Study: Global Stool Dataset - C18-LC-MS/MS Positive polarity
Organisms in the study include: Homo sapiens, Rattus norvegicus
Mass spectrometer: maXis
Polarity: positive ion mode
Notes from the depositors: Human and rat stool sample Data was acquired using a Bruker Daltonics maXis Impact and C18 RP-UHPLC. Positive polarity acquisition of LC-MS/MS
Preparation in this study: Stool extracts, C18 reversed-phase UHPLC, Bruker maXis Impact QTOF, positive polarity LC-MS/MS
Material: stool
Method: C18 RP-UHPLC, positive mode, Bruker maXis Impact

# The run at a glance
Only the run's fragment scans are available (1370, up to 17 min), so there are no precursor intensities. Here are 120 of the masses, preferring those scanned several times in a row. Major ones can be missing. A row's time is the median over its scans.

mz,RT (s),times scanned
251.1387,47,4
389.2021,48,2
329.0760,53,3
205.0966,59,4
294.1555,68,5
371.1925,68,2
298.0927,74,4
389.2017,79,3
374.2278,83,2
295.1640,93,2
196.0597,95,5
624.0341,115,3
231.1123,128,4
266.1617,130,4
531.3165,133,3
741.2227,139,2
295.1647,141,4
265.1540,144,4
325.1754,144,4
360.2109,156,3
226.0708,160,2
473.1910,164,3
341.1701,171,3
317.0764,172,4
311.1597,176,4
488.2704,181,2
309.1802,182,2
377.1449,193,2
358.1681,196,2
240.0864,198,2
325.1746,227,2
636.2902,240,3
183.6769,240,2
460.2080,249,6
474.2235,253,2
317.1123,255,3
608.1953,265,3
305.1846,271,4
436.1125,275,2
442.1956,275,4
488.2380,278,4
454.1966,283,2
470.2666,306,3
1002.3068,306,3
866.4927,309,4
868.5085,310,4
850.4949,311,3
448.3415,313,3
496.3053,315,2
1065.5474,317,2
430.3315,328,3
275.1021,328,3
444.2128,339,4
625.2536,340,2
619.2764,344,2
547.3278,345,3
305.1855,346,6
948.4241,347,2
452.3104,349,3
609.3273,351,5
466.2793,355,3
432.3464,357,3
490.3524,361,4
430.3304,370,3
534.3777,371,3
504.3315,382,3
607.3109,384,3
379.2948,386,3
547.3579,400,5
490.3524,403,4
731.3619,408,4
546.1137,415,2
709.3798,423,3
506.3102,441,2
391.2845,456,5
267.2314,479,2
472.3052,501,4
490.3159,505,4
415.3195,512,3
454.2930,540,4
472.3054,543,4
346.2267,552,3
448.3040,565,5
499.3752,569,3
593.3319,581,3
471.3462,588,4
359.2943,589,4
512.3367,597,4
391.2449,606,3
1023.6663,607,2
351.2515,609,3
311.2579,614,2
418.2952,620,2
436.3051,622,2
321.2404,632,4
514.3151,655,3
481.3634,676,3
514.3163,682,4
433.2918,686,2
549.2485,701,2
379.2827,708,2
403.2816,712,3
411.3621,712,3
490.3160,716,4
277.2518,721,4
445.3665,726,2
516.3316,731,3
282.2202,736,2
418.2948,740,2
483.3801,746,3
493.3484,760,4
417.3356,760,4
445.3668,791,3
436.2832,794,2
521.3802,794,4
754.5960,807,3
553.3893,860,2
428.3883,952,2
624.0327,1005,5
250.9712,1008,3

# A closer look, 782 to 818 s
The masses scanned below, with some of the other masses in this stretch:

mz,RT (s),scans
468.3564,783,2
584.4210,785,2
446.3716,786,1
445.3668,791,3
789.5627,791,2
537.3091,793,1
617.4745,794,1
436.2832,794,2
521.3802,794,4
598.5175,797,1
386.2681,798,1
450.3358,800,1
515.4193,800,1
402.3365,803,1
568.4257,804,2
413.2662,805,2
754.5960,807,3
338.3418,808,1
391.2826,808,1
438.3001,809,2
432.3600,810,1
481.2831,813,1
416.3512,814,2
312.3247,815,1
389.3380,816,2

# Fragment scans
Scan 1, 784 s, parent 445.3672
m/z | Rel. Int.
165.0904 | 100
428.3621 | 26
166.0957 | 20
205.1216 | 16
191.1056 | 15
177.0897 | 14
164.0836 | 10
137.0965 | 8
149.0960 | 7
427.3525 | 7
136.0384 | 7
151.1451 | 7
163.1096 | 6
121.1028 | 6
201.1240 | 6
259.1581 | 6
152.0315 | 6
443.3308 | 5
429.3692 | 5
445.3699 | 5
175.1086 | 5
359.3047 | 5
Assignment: Ion formula probably C29H49O3+.
Candidates for C29H48O3 [M+H]+, with the chance of each: Cc1c(C)c2c(c(C)c1O)CC(=O)C(C)(CCCC(C)CCCC(C)CCCC(C)C)O2 (7%); Cc1c(C)c2c(c(C)c1O)CCC(C)(CCCC(C)CCCC(C)CCCC1(C)CO1)O2 (in silico) (6%); Cc1c(C)c2c(c(C)c1O)CCC(C)(CCCC(C)CCCC(C)CCCC(C)C=O)O2 (in silico) (5%); not listed (82%)
Fragment ions: 137.0965 = C9H13O+; 149.0960 = C10H13O+; 165.0904 = C10H13O2+; 177.0897 = C11H13O2+; 191.1056 = C12H15O2+; 205.1216 = C13H17O2+; 428.3621 = C29H48O2+•; 445.3699 = precursor

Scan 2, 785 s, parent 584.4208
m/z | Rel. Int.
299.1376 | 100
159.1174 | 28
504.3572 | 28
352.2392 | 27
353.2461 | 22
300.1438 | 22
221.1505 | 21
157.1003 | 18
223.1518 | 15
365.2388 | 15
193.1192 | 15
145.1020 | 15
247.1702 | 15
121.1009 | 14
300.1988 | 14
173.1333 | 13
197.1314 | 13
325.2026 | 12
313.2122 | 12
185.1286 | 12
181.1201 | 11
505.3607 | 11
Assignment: Small ions: 157.1003 C12H13+, 121.1009 C9H13+. No confident formula. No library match.

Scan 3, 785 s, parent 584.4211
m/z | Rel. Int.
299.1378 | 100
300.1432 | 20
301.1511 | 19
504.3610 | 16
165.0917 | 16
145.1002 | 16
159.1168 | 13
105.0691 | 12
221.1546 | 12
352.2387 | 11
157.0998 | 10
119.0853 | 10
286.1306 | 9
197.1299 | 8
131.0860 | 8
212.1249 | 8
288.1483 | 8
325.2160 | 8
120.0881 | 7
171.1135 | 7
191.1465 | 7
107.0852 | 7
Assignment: Small ions: 159.1168 C12H15+, 157.0998 C12H13+, 145.1002 C11H13+, 119.0853 C9H11+, 107.0852 C8H11+, 105.0691 C8H9+. No confident formula. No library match.

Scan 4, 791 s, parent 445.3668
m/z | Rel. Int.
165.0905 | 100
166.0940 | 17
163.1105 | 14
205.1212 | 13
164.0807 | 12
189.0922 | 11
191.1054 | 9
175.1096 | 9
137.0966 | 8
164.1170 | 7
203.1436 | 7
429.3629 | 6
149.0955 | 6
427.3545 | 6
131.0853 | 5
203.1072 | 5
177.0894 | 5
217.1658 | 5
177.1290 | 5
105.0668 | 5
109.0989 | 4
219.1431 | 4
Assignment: Likely formula C29H48O3 ([M+H]+, ion C29H49O3+). This scan alone may not settle the call.
Fragment ions: 131.0853 = C10H11+; 137.0966 = C9H13O+; 149.0955 = C10H13O+; 163.1105 = C11H15O+; 165.0905 = C10H13O2+; 177.0894 = C11H13O2+; 191.1054 = C12H15O2+; 205.1212 = C13H17O2+; 427.3545 = C29H47O2+ (loss of H2O)

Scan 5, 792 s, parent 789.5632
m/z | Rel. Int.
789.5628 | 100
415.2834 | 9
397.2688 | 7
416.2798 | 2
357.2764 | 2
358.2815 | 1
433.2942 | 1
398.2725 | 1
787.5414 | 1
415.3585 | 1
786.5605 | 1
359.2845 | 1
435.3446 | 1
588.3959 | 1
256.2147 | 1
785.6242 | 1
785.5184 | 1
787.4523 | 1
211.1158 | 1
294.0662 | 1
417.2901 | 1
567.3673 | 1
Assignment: Ion formula probably C48H78NaO7+.
Candidates for C48H78O7 [M+Na]+, with the chance of each: CC(CCC(=O)OC1CCC2(C)C(CCC3C2CC(O)C2(C)C(C(C)CCC(=O)O)CCC32)C1)C1CCC2C3CCC4CC(O)CCC4(C)C3CC(O)C12C (5%); CC(CCC(=O)O)C1CCC2C3C(O)CC4CC(OC(=O)CCC(C)C5CCC6C7CCC8CC(O)CCC8(C)C7CC(O)C56C)CCC4(C)C3CCC12C (4%); CC(CCC(=O)OC1CCC2(C)C(C1)CC(O)C1C2CCC2(C)C(C(C)CCC(=O)O)CCC12)C1CCC2C3C(O)CC4CC(O)CCC4(C)C3CCC12C (4%); not listed (87%)
Fragment ions: 211.1158 = C8H19O6+; 397.2688 = C24H38NaO3+; 415.2834 = C26H39O4+; 433.2942 = C26H41O5+; 567.3673 = C35H51O6+; 789.5628 = precursor

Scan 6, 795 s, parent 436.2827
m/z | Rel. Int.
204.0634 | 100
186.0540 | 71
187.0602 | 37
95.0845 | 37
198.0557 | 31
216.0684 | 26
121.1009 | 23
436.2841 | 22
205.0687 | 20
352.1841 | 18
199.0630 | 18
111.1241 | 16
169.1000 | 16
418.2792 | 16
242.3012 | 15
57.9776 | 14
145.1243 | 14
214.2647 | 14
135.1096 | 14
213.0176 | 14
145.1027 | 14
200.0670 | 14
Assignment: Small ions: 169.1000 C13H13+, 121.1009 C9H13+, 95.0845 C7H11+. No confident formula. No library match.

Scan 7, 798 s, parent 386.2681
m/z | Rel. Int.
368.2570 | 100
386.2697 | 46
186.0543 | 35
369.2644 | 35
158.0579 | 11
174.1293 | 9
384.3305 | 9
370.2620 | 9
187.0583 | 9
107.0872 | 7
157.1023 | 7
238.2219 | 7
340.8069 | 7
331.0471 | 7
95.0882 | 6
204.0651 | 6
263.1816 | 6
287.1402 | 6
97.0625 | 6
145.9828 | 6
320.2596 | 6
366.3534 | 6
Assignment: Ion formula C24H36NO3+; adduct and structure open.
Fragment ions: 186.0543 = C11H8NO2+; 204.0651 = C11H10NO3+; 368.2570 = C24H34NO2+ (loss of H2O); 369.2644 = C24H35NO2+•; 386.2697 = precursor

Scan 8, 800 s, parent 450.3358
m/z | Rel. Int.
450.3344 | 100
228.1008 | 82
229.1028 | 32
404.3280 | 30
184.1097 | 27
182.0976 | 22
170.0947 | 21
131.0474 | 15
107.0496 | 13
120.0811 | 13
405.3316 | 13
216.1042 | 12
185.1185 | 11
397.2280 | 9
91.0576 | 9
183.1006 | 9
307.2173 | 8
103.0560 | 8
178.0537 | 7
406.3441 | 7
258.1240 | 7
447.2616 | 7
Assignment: Small ions: 120.0811 C8H10N+, 107.0496 C7H7O+. Often a marker: 120.0811 (phenylalanine immonium); isomers are possible. No confident formula. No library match.

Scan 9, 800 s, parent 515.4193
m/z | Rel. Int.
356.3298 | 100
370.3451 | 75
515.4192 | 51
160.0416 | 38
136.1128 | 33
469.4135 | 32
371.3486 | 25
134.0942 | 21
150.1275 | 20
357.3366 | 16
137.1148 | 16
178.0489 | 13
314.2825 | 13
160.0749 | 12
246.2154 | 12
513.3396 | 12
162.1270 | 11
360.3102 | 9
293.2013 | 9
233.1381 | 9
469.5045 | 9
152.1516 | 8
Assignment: Ion formula probably C32H55N2O3+.
Fragment ions: 150.1275 = C10H16N+; 160.0749 = C10H10NO+; 162.1270 = C11H16N+; 178.0489 = C9H8NO3+; 314.2825 = C22H36N+; 356.3298 = C25H42N+; 357.3366 = C22H45O3+; 370.3451 = C26H44N+; 469.4135 = C31H53N2O+ (loss of CH2O2); 515.4192 = precursor

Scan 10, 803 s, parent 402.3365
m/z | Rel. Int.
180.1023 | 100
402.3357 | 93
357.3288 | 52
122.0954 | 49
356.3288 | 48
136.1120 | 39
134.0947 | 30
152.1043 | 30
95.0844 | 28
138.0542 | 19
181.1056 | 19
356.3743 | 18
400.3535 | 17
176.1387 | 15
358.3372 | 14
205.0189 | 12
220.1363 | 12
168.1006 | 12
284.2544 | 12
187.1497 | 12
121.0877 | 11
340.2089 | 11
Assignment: Ion formula probably C26H44NO2+.

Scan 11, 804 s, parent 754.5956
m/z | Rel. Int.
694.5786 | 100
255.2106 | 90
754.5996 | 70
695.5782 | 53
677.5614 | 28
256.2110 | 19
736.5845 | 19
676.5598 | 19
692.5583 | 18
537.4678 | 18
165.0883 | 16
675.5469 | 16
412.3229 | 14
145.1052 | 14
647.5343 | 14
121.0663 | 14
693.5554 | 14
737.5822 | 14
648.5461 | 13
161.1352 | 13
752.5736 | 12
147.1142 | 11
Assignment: Precursor loses H2O to 736.5845. No confident formula. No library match.

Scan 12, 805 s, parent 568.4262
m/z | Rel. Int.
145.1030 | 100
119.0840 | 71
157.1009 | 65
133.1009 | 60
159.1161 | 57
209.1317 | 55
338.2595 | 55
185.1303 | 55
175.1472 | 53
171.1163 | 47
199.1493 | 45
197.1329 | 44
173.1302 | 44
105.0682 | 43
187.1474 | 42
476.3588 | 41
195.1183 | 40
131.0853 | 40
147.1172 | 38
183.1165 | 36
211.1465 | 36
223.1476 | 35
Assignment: Small ions: 171.1163 C13H15+, 159.1161 C12H15+, 157.1009 C12H13+, 147.1172 C11H15+, 133.1009 C10H13+, 131.0853 C10H11+. No confident formula. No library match.

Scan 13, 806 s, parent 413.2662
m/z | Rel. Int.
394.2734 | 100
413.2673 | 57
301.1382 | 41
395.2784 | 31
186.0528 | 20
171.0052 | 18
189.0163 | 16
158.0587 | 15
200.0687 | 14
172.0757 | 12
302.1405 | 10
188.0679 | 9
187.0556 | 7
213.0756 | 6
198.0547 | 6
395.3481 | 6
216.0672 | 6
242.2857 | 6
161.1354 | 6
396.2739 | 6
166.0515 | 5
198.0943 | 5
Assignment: Ion formula C24H38NaO4+; adduct and structure open. This scan alone may not settle the call.

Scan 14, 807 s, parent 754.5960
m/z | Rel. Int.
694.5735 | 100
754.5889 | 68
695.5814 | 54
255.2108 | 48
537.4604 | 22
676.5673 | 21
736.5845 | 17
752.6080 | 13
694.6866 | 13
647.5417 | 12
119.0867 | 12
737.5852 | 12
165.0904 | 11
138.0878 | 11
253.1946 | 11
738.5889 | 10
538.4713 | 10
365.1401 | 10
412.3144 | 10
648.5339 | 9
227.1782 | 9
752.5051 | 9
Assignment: Precursor loses H2O to 736.5845, C2H4O2 to 694.5735. No confident formula. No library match.

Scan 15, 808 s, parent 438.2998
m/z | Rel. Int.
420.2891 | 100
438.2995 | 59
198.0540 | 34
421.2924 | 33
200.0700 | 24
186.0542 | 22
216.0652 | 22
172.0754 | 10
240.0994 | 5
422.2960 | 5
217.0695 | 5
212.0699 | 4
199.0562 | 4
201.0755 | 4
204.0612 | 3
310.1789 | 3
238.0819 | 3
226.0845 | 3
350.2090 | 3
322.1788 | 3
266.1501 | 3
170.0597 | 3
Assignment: Ion formula C28H40NO3+; adduct and structure open.
Fragment ions: 172.0754 = C11H10NO+; 186.0542 = C11H8NO2+; 198.0540 = C12H8NO2+; 200.0700 = C12H10NO2+; 212.0699 = C13H10NO2+; 216.0652 = C12H10NO3+; 420.2891 = C28H38NO2+ (loss of H2O); 438.2995 = precursor

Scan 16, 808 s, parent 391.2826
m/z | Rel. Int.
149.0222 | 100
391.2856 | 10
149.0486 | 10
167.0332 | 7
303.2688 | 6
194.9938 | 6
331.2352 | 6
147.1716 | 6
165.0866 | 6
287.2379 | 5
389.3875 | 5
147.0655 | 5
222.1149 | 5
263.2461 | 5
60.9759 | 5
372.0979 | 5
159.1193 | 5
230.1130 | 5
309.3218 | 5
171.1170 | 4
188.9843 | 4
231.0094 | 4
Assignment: Likely formula C24H38O4 ([M+H]+, ion C24H39O4+).
Candidates for C24H38O4 [M+H]+, with the chance of each: 2-O-propan-2-yl 1-O-tridecyl benzene-1,2-dicarboxylate, CCCCCCCCCCCCCOC(=O)c1ccccc1C(=O)OC(C)C (16%); Dioctyl Phthalate, CCCCCCCCOC(=O)c1ccccc1C(=O)OCCCCCCCC (7%); 2-hexadecoxycarbonylbenzoic acid, CCCCCCCCCCCCCCCCOC(=O)c1ccccc1C(=O)O (4%); not listed (73%)
Fragment ions: 147.0655 = C6H11O4+; 149.0222 = C8H5O3+; 167.0332 = C8H7O4+; 171.1170 = C13H15+; 303.2688 = C21H35O+ (loss of C3H4O3); 391.2856 = precursor

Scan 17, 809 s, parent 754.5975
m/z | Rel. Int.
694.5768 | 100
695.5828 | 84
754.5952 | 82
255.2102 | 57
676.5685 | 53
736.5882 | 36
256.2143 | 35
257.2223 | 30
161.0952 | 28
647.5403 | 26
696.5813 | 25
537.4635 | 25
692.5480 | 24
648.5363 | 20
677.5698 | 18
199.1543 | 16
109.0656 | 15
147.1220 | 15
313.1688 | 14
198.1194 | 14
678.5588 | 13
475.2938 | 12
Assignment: Precursor loses H2O to 736.5882, C2H4O2 to 694.5768. No confident formula. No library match.

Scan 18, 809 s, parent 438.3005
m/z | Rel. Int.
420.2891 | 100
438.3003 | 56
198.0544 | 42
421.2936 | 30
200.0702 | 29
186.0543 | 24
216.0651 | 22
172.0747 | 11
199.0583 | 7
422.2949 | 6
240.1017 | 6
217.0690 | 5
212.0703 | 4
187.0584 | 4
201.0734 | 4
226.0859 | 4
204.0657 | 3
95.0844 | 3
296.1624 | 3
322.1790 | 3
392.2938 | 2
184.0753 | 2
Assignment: Ion formula C28H40NO3+; adduct and structure open.
Fragment ions: 172.0747 = C11H10NO+; 186.0543 = C11H8NO2+; 198.0544 = C12H8NO2+; 200.0702 = C12H10NO2+; 216.0651 = C12H10NO3+; 240.1017 = C15H14NO2+; 420.2891 = C28H38NO2+ (loss of H2O); 438.3003 = precursor

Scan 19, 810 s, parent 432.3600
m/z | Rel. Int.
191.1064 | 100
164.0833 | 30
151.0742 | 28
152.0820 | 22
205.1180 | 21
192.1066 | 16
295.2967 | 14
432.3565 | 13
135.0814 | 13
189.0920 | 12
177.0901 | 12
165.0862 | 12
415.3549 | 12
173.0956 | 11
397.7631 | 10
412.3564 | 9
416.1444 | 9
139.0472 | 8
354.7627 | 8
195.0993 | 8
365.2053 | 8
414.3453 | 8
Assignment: No confident formula. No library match.

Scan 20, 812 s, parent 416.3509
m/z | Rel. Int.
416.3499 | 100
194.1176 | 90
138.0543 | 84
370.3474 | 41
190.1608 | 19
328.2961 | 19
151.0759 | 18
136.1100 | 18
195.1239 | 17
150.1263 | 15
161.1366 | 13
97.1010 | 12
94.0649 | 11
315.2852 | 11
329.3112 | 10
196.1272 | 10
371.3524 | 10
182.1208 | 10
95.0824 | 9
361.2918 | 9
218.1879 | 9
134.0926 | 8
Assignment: Ion formula probably C27H46NO2+.
Candidates for C27H45NO2 [M+H]+, with the chance of each: Tomatidine, CC1CCC2(NC1)OC1CC3C4CCC5CC(O)CCC5(C)C4CCC3(C)C1C2C (11%); [(E)-3,7,11,15-tetramethylhexadec-2-enyl] N-phenylcarbamate, CC(=CCOC(=O)Nc1ccccc1)CCCC(C)CCCC(C)CCCC(C)C (6%); ethyl 4-(octadec-9-enylamino)benzoate, CCCCCCCCC=CCCCCCCCCNc1ccc(C(=O)OCC)cc1 (5%); not listed (78%)
Fragment ions: 94.0649 = C6H8N+; 97.1010 = C7H13+; 138.0543 = C7H8NO2+; 150.1263 = C10H16N+; 194.1176 = C11H16NO2+; 370.3474 = C26H44N+ (loss of CH2O2); 416.3499 = precursor

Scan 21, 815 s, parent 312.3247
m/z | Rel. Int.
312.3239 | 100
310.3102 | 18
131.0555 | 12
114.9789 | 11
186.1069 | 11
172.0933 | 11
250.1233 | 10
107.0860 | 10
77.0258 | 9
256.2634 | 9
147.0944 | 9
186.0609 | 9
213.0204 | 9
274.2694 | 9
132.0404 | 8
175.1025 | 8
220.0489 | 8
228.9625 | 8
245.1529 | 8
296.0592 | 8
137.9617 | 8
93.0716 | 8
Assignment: Ion formula probably C20H42NO+.

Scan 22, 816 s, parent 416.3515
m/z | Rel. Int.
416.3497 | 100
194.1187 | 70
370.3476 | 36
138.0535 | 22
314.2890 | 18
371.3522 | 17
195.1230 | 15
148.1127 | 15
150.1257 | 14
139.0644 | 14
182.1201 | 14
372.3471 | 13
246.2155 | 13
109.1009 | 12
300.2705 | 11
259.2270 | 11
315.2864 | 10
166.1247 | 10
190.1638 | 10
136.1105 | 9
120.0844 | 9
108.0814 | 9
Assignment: Ion formula probably C27H46NO2+.

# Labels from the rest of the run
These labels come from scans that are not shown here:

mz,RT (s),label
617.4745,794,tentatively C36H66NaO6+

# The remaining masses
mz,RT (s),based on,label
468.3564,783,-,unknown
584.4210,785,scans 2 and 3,unknown
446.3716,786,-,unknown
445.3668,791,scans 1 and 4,probably C29H48O3 [M+H]+
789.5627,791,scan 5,tentatively C48H78NaO7+
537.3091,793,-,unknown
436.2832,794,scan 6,unknown
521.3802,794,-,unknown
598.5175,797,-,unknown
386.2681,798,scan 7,C24H36NO3+
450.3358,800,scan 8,unknown
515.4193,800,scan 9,tentatively C32H55N2O3+
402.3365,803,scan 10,tentatively C26H44NO2+
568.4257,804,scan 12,unknown
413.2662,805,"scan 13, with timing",probably [M+Na]+ of the molecule that gives 391.2826 (C24H38O4)
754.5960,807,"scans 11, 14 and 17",unknown
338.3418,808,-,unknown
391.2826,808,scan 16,probably C24H38O4 [M+H]+
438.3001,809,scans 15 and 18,C28H40NO3+
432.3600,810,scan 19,unknown
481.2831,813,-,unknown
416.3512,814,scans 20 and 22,tentatively C27H46NO2+
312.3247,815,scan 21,tentatively C20H42NO+
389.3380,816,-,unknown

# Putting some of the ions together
- At 808 s, 2 masses probably come from one molecule, C24H38O4: 391.2826 [M+H]+ and 413.2662 [M+Na]+.